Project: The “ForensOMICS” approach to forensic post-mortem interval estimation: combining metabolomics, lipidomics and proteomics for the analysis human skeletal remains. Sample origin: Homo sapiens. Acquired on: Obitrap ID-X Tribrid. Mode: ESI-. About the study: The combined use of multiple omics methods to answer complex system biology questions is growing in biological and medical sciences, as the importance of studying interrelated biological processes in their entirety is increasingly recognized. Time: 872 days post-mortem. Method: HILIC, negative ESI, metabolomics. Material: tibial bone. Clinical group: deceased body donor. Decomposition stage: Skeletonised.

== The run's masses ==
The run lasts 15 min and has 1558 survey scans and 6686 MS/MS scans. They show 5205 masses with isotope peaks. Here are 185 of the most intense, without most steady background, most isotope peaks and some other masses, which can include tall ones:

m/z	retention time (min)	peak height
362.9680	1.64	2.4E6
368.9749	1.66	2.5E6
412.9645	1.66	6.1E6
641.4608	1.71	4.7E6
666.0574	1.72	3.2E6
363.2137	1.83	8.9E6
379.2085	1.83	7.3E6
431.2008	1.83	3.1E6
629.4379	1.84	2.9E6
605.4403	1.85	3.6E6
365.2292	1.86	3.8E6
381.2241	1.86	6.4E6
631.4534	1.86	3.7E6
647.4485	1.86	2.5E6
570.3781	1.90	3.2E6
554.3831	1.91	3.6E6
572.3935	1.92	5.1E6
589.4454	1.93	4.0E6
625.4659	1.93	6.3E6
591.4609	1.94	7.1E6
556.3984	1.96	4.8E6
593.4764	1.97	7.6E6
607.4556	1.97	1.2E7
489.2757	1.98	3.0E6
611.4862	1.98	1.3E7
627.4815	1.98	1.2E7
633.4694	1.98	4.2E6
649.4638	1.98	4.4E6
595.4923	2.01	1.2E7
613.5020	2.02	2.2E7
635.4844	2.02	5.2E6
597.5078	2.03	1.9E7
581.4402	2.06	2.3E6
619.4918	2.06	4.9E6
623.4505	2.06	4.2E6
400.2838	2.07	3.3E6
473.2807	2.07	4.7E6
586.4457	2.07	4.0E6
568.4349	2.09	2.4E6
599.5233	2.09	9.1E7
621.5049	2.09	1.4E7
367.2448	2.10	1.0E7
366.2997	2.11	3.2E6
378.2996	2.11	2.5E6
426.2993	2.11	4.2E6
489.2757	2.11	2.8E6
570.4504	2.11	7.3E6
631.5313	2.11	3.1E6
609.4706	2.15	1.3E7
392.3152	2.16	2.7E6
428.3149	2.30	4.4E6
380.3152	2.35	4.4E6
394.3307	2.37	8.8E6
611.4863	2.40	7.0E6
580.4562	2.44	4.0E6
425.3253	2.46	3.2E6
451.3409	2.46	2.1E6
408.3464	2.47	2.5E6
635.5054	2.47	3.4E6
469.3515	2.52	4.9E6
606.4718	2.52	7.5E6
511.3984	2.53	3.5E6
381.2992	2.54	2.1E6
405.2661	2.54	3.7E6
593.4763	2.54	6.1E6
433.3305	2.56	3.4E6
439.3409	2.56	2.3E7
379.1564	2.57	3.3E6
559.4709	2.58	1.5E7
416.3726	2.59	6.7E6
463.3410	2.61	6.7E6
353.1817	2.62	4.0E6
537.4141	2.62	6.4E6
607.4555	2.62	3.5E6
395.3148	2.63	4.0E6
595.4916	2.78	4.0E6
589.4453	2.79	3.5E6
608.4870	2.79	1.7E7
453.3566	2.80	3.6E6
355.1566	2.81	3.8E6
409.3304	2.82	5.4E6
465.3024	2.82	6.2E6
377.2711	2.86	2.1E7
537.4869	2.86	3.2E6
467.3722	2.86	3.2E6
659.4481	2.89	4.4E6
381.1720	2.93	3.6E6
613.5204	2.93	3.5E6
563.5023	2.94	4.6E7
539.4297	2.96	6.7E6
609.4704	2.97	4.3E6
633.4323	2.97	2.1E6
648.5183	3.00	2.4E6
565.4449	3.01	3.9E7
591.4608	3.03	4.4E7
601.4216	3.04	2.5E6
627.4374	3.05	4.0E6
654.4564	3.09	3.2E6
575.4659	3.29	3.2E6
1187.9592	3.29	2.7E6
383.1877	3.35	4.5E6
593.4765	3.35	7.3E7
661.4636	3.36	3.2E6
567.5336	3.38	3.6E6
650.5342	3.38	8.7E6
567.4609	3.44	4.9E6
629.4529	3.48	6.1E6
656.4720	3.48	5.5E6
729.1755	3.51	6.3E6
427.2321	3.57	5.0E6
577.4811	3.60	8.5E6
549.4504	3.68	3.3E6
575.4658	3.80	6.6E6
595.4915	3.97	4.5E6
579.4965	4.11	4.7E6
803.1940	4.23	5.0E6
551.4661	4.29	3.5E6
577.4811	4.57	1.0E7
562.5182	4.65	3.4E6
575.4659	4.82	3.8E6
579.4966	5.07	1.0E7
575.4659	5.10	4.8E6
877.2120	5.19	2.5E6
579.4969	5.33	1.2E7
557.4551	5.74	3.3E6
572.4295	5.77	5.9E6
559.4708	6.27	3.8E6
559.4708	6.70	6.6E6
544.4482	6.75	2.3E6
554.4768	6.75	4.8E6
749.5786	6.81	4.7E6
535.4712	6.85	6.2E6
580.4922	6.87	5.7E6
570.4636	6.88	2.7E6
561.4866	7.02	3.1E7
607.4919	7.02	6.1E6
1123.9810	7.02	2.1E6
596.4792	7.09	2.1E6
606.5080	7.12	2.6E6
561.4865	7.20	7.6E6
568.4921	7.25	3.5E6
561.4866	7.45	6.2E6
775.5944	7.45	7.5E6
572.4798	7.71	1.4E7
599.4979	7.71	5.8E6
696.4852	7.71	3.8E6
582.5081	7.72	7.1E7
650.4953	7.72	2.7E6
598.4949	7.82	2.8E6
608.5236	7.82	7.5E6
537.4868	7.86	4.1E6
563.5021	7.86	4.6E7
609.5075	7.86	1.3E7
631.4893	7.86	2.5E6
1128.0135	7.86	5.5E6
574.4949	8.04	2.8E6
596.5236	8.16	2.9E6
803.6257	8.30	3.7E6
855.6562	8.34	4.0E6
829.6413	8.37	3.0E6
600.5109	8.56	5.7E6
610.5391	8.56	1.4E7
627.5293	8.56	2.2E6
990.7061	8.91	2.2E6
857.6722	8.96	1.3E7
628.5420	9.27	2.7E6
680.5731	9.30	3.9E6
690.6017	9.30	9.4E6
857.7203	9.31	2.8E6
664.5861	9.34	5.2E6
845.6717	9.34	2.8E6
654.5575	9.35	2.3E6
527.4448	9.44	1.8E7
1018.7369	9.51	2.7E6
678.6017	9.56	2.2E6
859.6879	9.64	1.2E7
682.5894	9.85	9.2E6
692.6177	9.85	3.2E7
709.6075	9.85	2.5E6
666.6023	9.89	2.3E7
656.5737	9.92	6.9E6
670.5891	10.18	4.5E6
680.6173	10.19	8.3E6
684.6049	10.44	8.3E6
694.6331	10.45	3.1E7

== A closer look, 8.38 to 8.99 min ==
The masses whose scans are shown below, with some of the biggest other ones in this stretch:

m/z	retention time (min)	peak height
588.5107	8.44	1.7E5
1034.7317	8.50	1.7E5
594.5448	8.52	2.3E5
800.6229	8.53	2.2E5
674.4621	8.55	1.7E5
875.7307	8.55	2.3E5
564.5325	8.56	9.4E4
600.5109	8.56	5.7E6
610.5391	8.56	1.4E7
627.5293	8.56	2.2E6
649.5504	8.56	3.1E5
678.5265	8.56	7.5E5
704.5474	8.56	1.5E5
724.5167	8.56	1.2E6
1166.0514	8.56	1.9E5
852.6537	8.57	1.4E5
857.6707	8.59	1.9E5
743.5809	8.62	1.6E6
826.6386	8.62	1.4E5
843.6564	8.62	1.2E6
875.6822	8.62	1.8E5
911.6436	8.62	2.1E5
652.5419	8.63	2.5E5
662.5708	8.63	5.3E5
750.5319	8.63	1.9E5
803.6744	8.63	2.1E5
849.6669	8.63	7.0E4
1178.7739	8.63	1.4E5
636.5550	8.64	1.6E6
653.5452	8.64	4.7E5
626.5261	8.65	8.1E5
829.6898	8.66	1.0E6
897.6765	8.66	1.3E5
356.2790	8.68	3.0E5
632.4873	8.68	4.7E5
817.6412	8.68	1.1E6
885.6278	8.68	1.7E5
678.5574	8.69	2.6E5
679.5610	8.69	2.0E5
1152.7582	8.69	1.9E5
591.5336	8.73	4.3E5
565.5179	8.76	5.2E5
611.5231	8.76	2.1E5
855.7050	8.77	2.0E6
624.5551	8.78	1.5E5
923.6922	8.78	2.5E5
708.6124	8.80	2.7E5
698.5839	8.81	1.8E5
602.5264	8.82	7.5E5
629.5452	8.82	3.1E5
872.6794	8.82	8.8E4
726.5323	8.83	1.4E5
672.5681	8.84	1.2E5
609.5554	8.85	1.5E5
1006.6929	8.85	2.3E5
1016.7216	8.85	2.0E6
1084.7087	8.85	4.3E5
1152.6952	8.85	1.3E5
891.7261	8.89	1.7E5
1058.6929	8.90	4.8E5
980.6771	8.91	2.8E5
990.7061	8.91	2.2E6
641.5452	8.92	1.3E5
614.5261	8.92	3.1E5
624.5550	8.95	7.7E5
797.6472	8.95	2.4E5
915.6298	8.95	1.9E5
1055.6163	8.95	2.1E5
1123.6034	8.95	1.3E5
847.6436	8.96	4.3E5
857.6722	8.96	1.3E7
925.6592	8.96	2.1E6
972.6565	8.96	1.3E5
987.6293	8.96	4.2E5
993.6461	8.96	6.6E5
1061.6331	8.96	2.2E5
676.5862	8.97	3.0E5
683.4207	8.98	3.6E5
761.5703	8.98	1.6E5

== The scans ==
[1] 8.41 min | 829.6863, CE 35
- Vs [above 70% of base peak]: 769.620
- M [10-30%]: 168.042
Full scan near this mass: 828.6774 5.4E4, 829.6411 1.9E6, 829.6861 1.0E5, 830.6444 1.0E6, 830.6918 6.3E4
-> Best ion formula, uncertain: C52H93O7-. A better scan would help confirm this. Much of the strong signal is not assigned to this ion. The spectrum may be mixed.

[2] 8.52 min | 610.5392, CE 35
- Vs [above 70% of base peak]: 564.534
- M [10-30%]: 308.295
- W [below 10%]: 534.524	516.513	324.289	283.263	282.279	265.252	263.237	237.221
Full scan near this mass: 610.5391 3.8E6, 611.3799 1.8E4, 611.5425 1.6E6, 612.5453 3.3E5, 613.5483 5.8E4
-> The ion is C37H72NO5-. (p = 1.00). Likely class: Sphingolipids.
Annotated peaks:
- m/z 237.221 C16H29O-
- m/z 265.252 C18H33O-
- m/z 308.295 C20H38NO-
- m/z 534.524 C35H68NO2- (C2H4O3 lost)
- m/z 564.534 C36H70NO3- (CH2O2 lost)

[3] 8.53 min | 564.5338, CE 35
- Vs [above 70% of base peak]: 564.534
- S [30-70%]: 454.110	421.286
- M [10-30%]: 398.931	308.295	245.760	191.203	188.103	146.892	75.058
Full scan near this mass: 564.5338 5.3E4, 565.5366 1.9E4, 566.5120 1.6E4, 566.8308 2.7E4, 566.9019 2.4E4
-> Appears at about the same time as scan 2, and the two masses fit one molecule, C36H71NO3, as [M+HCOO]- there and [M-H]- here. That would make the ion C36H70NO3-.

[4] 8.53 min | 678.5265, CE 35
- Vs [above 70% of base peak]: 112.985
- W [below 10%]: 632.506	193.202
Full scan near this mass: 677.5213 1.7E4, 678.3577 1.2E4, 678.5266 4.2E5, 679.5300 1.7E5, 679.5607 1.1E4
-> Comes out with scan 2, and the two masses fit one molecule, C36H71NO3, as [M+HCOO]- there and [M+HCOO+HCOONa]- here. The ion is then C38H73NNaO7-.
Annotated peaks:
- m/z 112.985 C2H2NaO4-

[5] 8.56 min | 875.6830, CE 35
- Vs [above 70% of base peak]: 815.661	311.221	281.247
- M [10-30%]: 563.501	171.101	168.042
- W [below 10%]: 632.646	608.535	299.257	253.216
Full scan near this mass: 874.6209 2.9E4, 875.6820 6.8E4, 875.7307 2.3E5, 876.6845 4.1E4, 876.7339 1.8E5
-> Likely the lipid SM 42:1;O3 (C47H95N2O7P, [M+HCOO]-). (p = 0.77) The spectrum may be mixed.
Annotated peaks:
- m/z 168.042 C4H11NO4P-
- m/z 171.101 C9H15O3-
- m/z 253.216 C16H29O2-
- m/z 281.247 C18H33O2-
- m/z 299.257 C18H35O3-
- m/z 311.221 C18H31O4-
- m/z 608.535 C34H75NO5P-
- m/z 815.661 C46H92N2O7P- (C2H4O2 lost)

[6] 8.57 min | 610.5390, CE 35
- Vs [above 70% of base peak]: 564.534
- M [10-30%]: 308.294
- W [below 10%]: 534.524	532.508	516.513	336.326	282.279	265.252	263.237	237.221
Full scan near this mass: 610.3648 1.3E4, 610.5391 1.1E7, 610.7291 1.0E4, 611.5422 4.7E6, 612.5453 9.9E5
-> The ion is C37H72NO5-. (p = 1.00). Likely class: Sphingolipids.
Annotated peaks:
- m/z 237.221 C16H29O-
- m/z 263.237 C18H31O-
- m/z 265.252 C18H33O-
- m/z 308.294 C20H38NO-
- m/z 516.513 C35H66NO- (C2H6O4 lost)
- m/z 534.524 C35H68NO2- (C2H4O3 lost)
- m/z 564.534 C36H70NO3- (CH2O2 lost)

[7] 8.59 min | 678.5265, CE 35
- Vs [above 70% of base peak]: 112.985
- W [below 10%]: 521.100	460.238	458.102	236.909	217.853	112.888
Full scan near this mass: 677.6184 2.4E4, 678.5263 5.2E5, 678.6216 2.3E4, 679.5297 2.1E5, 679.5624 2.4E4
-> Comes out with scan 2, and together they fit one molecule, C36H71NO3, as [M+HCOO]- there and [M+HCOO+HCOONa]- here. So this ion is probably C38H73NNaO7-.
Annotated peaks:
- m/z 112.985 C2H2NaO4-

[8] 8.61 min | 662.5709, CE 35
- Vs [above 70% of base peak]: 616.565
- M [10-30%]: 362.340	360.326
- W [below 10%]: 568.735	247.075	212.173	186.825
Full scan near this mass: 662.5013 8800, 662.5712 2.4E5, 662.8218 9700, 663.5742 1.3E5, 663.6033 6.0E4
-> The ion is C41H76NO5-. (p = 0.99). Likely class: Sphingolipids.
Annotated peaks:
- m/z 360.326 C24H42NO-
- m/z 362.340 C24H44NO-
- m/z 616.565 C40H74NO3- (CH2O2 lost)

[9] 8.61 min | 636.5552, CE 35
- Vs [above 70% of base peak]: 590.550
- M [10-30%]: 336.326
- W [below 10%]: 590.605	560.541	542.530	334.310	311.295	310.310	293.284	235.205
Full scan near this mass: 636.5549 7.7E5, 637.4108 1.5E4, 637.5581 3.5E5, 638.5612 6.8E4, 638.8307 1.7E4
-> The ion is C39H74NO5-. (p = 1.00).
Annotated peaks:
- m/z 235.205 C16H27O-
- m/z 293.284 C20H37O-
- m/z 336.326 C22H42NO-
- m/z 542.530 C37H68NO- (C2H6O4 lost)
- m/z 590.550 C38H72NO3- (CH2O2 lost)

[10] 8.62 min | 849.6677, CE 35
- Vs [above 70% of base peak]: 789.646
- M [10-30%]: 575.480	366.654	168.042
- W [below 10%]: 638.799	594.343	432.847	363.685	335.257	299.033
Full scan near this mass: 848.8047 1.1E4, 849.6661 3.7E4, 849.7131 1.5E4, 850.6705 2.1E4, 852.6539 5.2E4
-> Tentatively the lipid SM 40:0;O3 (C45H93N2O7P, [M+HCOO]-). A better scan would help confirm this. (p = 0.66).
Annotated peaks:
- m/z 168.042 C4H11NO4P-
- m/z 335.257 C21H35O3-
- m/z 575.480 C33H68O5P-
- m/z 789.646 C44H90N2O7P- (C2H4O2 lost)

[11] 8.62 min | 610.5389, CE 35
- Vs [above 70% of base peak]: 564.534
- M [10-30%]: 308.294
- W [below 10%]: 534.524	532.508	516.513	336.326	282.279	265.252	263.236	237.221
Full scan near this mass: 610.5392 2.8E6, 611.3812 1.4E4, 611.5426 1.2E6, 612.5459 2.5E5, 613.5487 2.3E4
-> The ion is C37H72NO5-. (p = 1.00). Likely class: Sphingolipids.
Annotated peaks:
- m/z 237.221 C16H29O-
- m/z 263.236 C18H31O-
- m/z 265.252 C18H33O-
- m/z 282.279 C18H36NO-
- m/z 308.294 C20H38NO-
- m/z 534.524 C35H68NO2- (C2H4O3 lost)
- m/z 564.534 C36H70NO3- (CH2O2 lost)

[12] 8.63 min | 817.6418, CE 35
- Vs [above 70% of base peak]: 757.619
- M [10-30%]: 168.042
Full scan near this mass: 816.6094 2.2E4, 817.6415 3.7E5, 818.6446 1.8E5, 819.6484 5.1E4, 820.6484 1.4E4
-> SM 39:1;O2, C44H89N2O6P, [M+HCOO]-; sphingomyelin by its class-specific fragments.
Annotated peaks:
- m/z 168.042 C4H11NO4P-
- m/z 757.619 C43H86N2O6P- (C2H4O2 lost)

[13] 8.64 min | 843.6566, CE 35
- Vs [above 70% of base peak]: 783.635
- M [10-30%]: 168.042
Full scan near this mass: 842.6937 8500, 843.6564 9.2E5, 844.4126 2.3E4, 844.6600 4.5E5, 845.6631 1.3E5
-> [M+HCOO]- of SM 41:2;O2, C46H91N2O6P. (p = 0.98).
Annotated peaks:
- m/z 168.042 C4H11NO4P-
- m/z 783.635 C45H88N2O6P- (C2H4O2 lost)

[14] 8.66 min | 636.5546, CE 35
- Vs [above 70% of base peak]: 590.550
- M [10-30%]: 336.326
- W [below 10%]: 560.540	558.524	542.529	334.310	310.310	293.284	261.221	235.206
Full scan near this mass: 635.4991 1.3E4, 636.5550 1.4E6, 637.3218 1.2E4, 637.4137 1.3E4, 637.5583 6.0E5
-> The ion is C39H74NO5-. (p = 1.00). Likely class: Fatty Acyls.
Annotated peaks:
- m/z 235.206 C16H27O-
- m/z 261.221 C18H29O-
- m/z 293.284 C20H37O-
- m/z 334.310 C22H40NO-
- m/z 336.326 C22H42NO-
- m/z 542.529 C37H68NO- (C2H6O4 lost)
- m/z 560.540 C37H70NO2- (C2H4O3 lost)
- m/z 590.550 C38H72NO3- (CH2O2 lost)

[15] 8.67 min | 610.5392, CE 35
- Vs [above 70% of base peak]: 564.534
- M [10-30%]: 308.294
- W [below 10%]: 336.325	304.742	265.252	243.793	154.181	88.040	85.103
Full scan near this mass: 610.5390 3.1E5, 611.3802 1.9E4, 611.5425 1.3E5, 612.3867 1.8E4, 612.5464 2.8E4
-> The ion is C37H72NO5-. (p = 1.00).
Annotated peaks:
- m/z 85.103 C6H13-
- m/z 88.040 C3H6NO2-
- m/z 265.252 C18H33O-
- m/z 308.294 C20H38NO-
- m/z 336.325 C22H42NO-
- m/z 564.534 C36H70NO3- (CH2O2 lost)

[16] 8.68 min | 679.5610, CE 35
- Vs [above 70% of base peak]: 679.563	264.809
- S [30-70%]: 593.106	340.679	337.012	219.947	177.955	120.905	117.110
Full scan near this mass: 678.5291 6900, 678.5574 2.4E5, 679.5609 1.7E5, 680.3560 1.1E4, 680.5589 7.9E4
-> Reads as inorganic or metal-containing ion. (p = 0.65)

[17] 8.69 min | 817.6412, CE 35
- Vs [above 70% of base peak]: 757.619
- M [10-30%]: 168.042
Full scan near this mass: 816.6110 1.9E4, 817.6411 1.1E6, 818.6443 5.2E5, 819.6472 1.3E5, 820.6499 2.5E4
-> [M+HCOO]- of SM 39:1;O2, C44H89N2O6P. (p = 0.99).
Annotated peaks:
- m/z 168.042 C4H11NO4P-
- m/z 757.619 C43H86N2O6P- (C2H4O2 lost)

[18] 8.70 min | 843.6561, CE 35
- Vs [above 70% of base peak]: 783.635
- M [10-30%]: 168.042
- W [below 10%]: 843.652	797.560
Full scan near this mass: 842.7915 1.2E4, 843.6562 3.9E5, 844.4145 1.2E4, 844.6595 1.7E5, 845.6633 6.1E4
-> Fragments are those of a sphingomyelin. Mass fits SM 41:2;O2, C46H91N2O6P, as [M+HCOO]-.
Annotated peaks:
- m/z 168.042 C4H11NO4P-
- m/z 783.635 C45H88N2O6P- (C2H4O2 lost)
- m/z 843.652 precursor

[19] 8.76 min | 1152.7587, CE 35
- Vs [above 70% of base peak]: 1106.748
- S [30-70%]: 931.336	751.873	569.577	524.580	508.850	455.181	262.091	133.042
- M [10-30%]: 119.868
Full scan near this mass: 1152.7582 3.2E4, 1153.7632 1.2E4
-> The ion is C59H110NO20-. A better scan would help confirm this. Much of the strong signal is not assigned to this ion.

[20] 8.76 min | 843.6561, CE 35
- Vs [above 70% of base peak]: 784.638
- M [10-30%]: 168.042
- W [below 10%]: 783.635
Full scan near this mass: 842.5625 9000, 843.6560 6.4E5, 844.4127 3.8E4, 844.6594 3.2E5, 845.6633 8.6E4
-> [M+HCOO]- of SM 41:2;O2, C46H91N2O6P. A better scan would help confirm this. (p = 0.92).
Annotated peaks:
- m/z 168.042 C4H11NO4P-
- m/z 783.635 C45H88N2O6P- (C2H4O2 lost)

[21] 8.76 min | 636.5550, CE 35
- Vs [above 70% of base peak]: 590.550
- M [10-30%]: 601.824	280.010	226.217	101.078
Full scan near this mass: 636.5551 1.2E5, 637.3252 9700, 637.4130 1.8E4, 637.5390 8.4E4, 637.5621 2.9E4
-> Best ion formula, uncertain: C39H74NO5-. (p = 0.85).
Annotated peaks:
- m/z 226.217 C14H28NO-
- m/z 590.550 C38H72NO3- (CH2O2 lost)

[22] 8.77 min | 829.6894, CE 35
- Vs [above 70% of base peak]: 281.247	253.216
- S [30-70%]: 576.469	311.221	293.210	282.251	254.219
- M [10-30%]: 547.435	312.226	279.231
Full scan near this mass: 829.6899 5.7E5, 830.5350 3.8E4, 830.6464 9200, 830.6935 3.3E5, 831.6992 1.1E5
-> Best ion formula, uncertain: C52H93O7-.
Annotated peaks:
- m/z 253.216 C16H29O2-
- m/z 279.231 C18H31O2-
- m/z 281.247 C18H33O2-
- m/z 293.210 C18H29O3-
- m/z 311.221 C18H31O4-
- m/z 547.435 C34H59O5-

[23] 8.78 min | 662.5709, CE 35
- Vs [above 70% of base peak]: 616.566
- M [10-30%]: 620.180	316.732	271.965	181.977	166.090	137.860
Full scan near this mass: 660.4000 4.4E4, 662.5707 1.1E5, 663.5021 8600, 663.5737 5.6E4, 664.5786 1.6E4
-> Best ion formula, uncertain: C41H76NO5-. (p = 0.67).
Annotated peaks:
- m/z 616.566 C40H74NO3- (CH2O2 lost)

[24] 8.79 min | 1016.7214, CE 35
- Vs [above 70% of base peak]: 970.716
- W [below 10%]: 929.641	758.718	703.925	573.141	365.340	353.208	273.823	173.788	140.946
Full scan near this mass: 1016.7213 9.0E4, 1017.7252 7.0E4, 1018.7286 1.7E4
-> The ion is C55H102NO15-. (p = 0.97). Likely class: Sphingolipids. A better scan would help confirm this.
Annotated peaks:
- m/z 353.208 C23H29O3-
- m/z 365.340 C24H45O2-
- m/z 970.716 C54H100NO13- (CH2O2 lost)

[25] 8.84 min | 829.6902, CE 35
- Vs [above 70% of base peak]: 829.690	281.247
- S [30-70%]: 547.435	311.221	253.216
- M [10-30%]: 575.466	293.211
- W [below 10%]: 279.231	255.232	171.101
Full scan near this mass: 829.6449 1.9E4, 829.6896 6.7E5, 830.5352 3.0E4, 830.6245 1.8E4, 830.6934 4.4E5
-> Best ion formula, uncertain: C52H93O7-.
Annotated peaks:
- m/z 171.101 C9H15O3-
- m/z 253.216 C16H29O2-
- m/z 255.232 C16H31O2-
- m/z 279.231 C18H31O2-
- m/z 281.247 C18H33O2-
- m/z 293.211 C18H29O3-
- m/z 311.221 C18H31O4-
- m/z 547.435 C34H59O5-
- m/z 575.466 C36H63O5-
- m/z 829.690 precursor

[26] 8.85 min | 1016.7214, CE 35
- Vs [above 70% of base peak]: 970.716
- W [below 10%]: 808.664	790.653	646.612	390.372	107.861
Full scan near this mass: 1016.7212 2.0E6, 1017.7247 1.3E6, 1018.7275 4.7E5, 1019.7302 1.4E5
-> The ion is C55H102NO15-. (p = 0.99). Likely class: Sphingolipids.
Annotated peaks:
- m/z 646.612 C42H80NO3-
- m/z 808.664 C48H90NO8-
- m/z 970.716 C54H100NO13- (CH2O2 lost)

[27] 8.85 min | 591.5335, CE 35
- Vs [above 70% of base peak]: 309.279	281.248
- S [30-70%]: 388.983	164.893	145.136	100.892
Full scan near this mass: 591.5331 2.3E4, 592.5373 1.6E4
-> Best ion formula, uncertain: C38H71O4-. Much of the strong signal is not assigned to this ion.

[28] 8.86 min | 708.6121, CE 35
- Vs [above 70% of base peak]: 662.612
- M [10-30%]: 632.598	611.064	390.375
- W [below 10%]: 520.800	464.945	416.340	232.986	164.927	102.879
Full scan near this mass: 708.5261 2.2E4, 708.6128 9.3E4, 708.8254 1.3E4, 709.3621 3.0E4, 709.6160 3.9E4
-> Best ion formula, uncertain: C43H82NO6-. (p = 0.83).
Annotated peaks:
- m/z 390.375 C26H48NO-
- m/z 416.340 C23H46NO5-
- m/z 632.598 C41H78NO3- (C2H4O3 lost)
- m/z 662.612 C42H80NO4- (CH2O2 lost)

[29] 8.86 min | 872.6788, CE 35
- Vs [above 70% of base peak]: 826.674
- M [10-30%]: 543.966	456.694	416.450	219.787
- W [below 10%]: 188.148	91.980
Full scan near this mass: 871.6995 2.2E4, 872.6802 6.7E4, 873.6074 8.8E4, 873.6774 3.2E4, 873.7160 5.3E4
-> Best ion formula, uncertain: C49H94NO11-. (p = 0.55).
Annotated peaks:
- m/z 826.674 C48H92NO9- (CH2O2 lost)

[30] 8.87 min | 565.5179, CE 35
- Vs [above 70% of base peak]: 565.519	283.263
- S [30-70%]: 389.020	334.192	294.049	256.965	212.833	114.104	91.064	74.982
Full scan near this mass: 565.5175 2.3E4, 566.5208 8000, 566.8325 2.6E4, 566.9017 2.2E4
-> Best ion formula, uncertain: C36H69O4-. A better scan would help confirm this. Much of the strong signal is not assigned to this ion.

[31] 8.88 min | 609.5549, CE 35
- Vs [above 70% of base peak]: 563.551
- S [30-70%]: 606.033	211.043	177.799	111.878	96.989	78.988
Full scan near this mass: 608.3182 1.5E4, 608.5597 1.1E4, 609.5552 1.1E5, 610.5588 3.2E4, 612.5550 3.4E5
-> The ion is C37H73N2O4-. A better scan would help confirm this. Much of the strong signal is not assigned to this ion.

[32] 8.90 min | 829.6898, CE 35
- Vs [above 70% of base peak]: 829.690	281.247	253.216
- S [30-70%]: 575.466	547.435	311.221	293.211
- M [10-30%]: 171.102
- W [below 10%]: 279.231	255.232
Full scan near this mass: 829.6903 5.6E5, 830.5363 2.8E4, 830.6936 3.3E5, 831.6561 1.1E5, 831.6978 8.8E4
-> Best ion formula, uncertain: C52H93O7-.
Annotated peaks:
- m/z 171.102 C9H15O3-
- m/z 253.216 C16H29O2-
- m/z 255.232 C16H31O2-
- m/z 279.231 C18H31O2-
- m/z 281.247 C18H33O2-
- m/z 293.211 C18H29O3-
- m/z 311.221 C18H31O4-
- m/z 547.435 C34H59O5-
- m/z 575.466 C36H63O5-
- m/z 829.690 precursor

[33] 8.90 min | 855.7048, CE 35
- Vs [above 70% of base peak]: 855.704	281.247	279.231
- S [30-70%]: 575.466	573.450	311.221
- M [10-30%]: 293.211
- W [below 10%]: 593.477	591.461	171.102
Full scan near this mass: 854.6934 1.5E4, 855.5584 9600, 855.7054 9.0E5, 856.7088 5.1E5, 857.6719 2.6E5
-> Best ion formula, uncertain: C54H95O7-. (p = 0.64).
Annotated peaks:
- m/z 171.102 C9H15O3-
- m/z 279.231 C18H31O2-
- m/z 281.247 C18H33O2-
- m/z 293.211 C18H29O3-
- m/z 311.221 C18H31O4-
- m/z 573.450 C36H61O5-
- m/z 575.466 C36H63O5-
- m/z 591.461 C36H63O6-
- m/z 593.477 C36H65O6-
- m/z 855.704 precursor

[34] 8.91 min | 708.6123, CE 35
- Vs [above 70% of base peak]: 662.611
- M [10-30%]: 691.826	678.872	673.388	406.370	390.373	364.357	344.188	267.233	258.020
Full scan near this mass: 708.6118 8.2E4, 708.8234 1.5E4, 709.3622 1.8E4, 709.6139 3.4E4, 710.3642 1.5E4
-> Best ion formula, uncertain: C43H82NO6-. (p = 0.72).
Annotated peaks:
- m/z 267.233 C17H31O2-
- m/z 364.357 C24H46NO-
- m/z 390.373 C26H48NO-
- m/z 406.370 C26H48NO2-
- m/z 662.611 C42H80NO4- (CH2O2 lost)

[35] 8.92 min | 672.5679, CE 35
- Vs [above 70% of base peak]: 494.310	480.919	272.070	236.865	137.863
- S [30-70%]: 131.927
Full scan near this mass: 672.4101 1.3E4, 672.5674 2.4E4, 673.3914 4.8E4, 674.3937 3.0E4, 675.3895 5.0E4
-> Reads as inorganic or metal-containing ion. (p = 0.65)

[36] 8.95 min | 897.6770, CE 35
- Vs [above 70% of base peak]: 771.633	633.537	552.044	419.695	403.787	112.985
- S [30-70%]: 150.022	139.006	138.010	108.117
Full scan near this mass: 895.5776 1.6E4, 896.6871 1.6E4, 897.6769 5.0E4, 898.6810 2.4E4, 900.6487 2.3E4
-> Best ion formula, uncertain: C53H94NaO9-. Another ion of the same compound would help confirm this. Much of the strong signal is not assigned to this ion.

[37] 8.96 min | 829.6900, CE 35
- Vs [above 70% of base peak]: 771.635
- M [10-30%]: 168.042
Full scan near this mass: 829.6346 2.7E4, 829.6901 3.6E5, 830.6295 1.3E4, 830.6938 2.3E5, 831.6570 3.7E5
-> Best ion formula, uncertain: C52H93O7-. A better scan would help confirm this. Much of the strong signal is not assigned to this ion.

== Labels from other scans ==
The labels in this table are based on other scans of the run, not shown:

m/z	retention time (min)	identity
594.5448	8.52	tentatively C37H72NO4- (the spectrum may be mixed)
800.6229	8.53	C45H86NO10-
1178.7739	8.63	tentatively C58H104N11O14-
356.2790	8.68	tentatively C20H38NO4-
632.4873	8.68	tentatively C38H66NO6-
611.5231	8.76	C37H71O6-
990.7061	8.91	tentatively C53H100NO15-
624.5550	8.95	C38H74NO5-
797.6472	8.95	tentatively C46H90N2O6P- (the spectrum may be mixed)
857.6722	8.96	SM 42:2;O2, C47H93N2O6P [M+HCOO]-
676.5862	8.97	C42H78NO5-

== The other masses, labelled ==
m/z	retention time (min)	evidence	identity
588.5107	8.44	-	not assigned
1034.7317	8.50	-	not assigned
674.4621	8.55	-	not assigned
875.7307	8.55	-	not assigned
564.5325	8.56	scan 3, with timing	probably [M-H]- of the molecule that gives 610.5391 (C36H71NO3)
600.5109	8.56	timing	probably [M+Cl]- of the molecule that gives 610.5391 (C36H71NO3)
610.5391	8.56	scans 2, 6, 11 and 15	C37H72NO5-, which with 564.5325, 600.5109, 627.5293 and 678.5265 fits [M+HCOO]- of C36H71NO3
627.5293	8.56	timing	probably [M+NO3]- of the molecule that gives 610.5391 (C36H71NO3)
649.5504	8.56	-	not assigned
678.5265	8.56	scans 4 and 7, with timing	probably [M+HCOO+HCOONa]- of the molecule that gives 610.5391 (C36H71NO3)
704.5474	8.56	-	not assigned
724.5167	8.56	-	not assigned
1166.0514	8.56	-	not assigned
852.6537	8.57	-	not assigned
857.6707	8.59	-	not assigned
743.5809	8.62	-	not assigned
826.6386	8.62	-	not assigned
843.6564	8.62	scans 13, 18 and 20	SM 41:2;O2, C46H91N2O6P [M+HCOO]-
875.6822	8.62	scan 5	likely SM 42:1;O3, C47H95N2O7P [M+HCOO]- (the spectrum may be mixed)
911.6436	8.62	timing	probably [M+HCOO+HCOONa]- of the molecule that gives 843.6564 (SM 41:2;O2)
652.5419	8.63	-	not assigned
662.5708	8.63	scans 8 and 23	C41H76NO5-
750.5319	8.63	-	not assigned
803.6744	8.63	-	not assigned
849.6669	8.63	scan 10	tentatively SM 40:0;O3, C45H93N2O7P [M+HCOO]-
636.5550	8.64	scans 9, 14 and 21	C39H74NO5-, which with 626.5261 and 653.5452 fits [M+HCOO]- of C38H73NO3
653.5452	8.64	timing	probably [M+NO3]- of the molecule that gives 636.5550 (C38H73NO3)
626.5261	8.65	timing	probably [M+Cl]- of the molecule that gives 636.5550 (C38H73NO3)
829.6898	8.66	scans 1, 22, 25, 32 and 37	tentatively C52H93O7- (the spectrum may be mixed)
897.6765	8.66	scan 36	tentatively C53H94NaO9- (the spectrum may be mixed)
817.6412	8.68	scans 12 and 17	SM 39:1;O2, C44H89N2O6P [M+HCOO]-
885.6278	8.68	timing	probably [M+HCOO+HCOONa]- of the molecule that gives 817.6412 (SM 39:1;O2)
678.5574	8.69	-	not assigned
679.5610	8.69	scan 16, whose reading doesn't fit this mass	not assigned
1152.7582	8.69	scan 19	probably C59H110NO20- (the spectrum may be mixed)
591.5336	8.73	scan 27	tentatively C38H71O4- (the spectrum may be mixed)
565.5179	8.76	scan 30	tentatively C36H69O4- (the spectrum may be mixed)
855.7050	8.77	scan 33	tentatively C54H95O7-
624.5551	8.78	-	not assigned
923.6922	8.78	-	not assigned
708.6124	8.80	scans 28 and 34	tentatively C43H82NO6-
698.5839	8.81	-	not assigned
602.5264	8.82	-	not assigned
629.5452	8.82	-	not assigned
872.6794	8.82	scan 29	tentatively C49H94NO11-
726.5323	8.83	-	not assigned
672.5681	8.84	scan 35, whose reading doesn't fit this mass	not assigned
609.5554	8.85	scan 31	probably C37H73N2O4- (the spectrum may be mixed)
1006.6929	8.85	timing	probably [M+Cl]- of the molecule that gives 1016.7216 (C54H101NO13)
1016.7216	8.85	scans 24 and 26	probably C55H102NO15-, which with 1006.6929 and 1084.7087 fits [M+HCOO]- of C54H101NO13
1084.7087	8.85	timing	probably [M+HCOO+HCOONa]- of the molecule that gives 1016.7216 (C54H101NO13)
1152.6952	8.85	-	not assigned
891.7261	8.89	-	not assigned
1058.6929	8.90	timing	probably [M+HCOO+HCOONa]- of the molecule that gives 990.7061 (tentatively C52H99NO13)
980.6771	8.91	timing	probably [M+Cl]- of the molecule that gives 990.7061 (tentatively C52H99NO13)
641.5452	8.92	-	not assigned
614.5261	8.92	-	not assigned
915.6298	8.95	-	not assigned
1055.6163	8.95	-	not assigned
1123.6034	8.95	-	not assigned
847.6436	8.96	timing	probably [M+Cl]- of the molecule that gives 857.6722 (SM 42:2;O2)
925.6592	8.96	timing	probably [M+HCOO+HCOONa]- of the molecule that gives 857.6722 (SM 42:2;O2)
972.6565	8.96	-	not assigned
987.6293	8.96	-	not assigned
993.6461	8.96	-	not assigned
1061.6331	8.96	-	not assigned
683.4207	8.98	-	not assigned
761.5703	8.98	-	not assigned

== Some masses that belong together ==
- At 8.56 min, 5 masses probably come from one molecule, C36H71NO3: 610.5391 [M+HCOO]-, 564.5325 [M-H]-, 600.5109 [M+Cl]-, 627.5293 [M+NO3]- and 678.5265 [M+HCOO+HCOONa]-.
- At 8.62 min, 2 masses probably come from one molecule, SM 41:2;O2 (C46H91N2O6P): 843.6564 [M+HCOO]- and 911.6436 [M+HCOO+HCOONa]-.
- At 8.64 min, 3 masses probably come from one molecule, C38H73NO3: 636.5550 [M+HCOO]-, 626.5261 [M+Cl]- and 653.5452 [M+NO3]-.
- At 8.68 min, 2 masses probably come from one molecule, SM 39:1;O2 (C44H89N2O6P): 817.6412 [M+HCOO]- and 885.6278 [M+HCOO+HCOONa]-.
- At 8.85 min, 3 masses probably come from one molecule, C54H101NO13: 1016.7216 [M+HCOO]-, 1006.6929 [M+Cl]- and 1084.7087 [M+HCOO+HCOONa]-.
- At 8.91 min, 3 masses probably come from one molecule, C52H99NO13: 990.7061 [M+HCOO]-, 980.6771 [M+Cl]- and 1058.6929 [M+HCOO+HCOONa]-.
- At 8.96 min, 3 masses probably come from one molecule, SM 42:2;O2 (C47H93N2O6P): 857.6722 [M+HCOO]-, 847.6436 [M+Cl]- and 925.6592 [M+HCOO+HCOONa]-.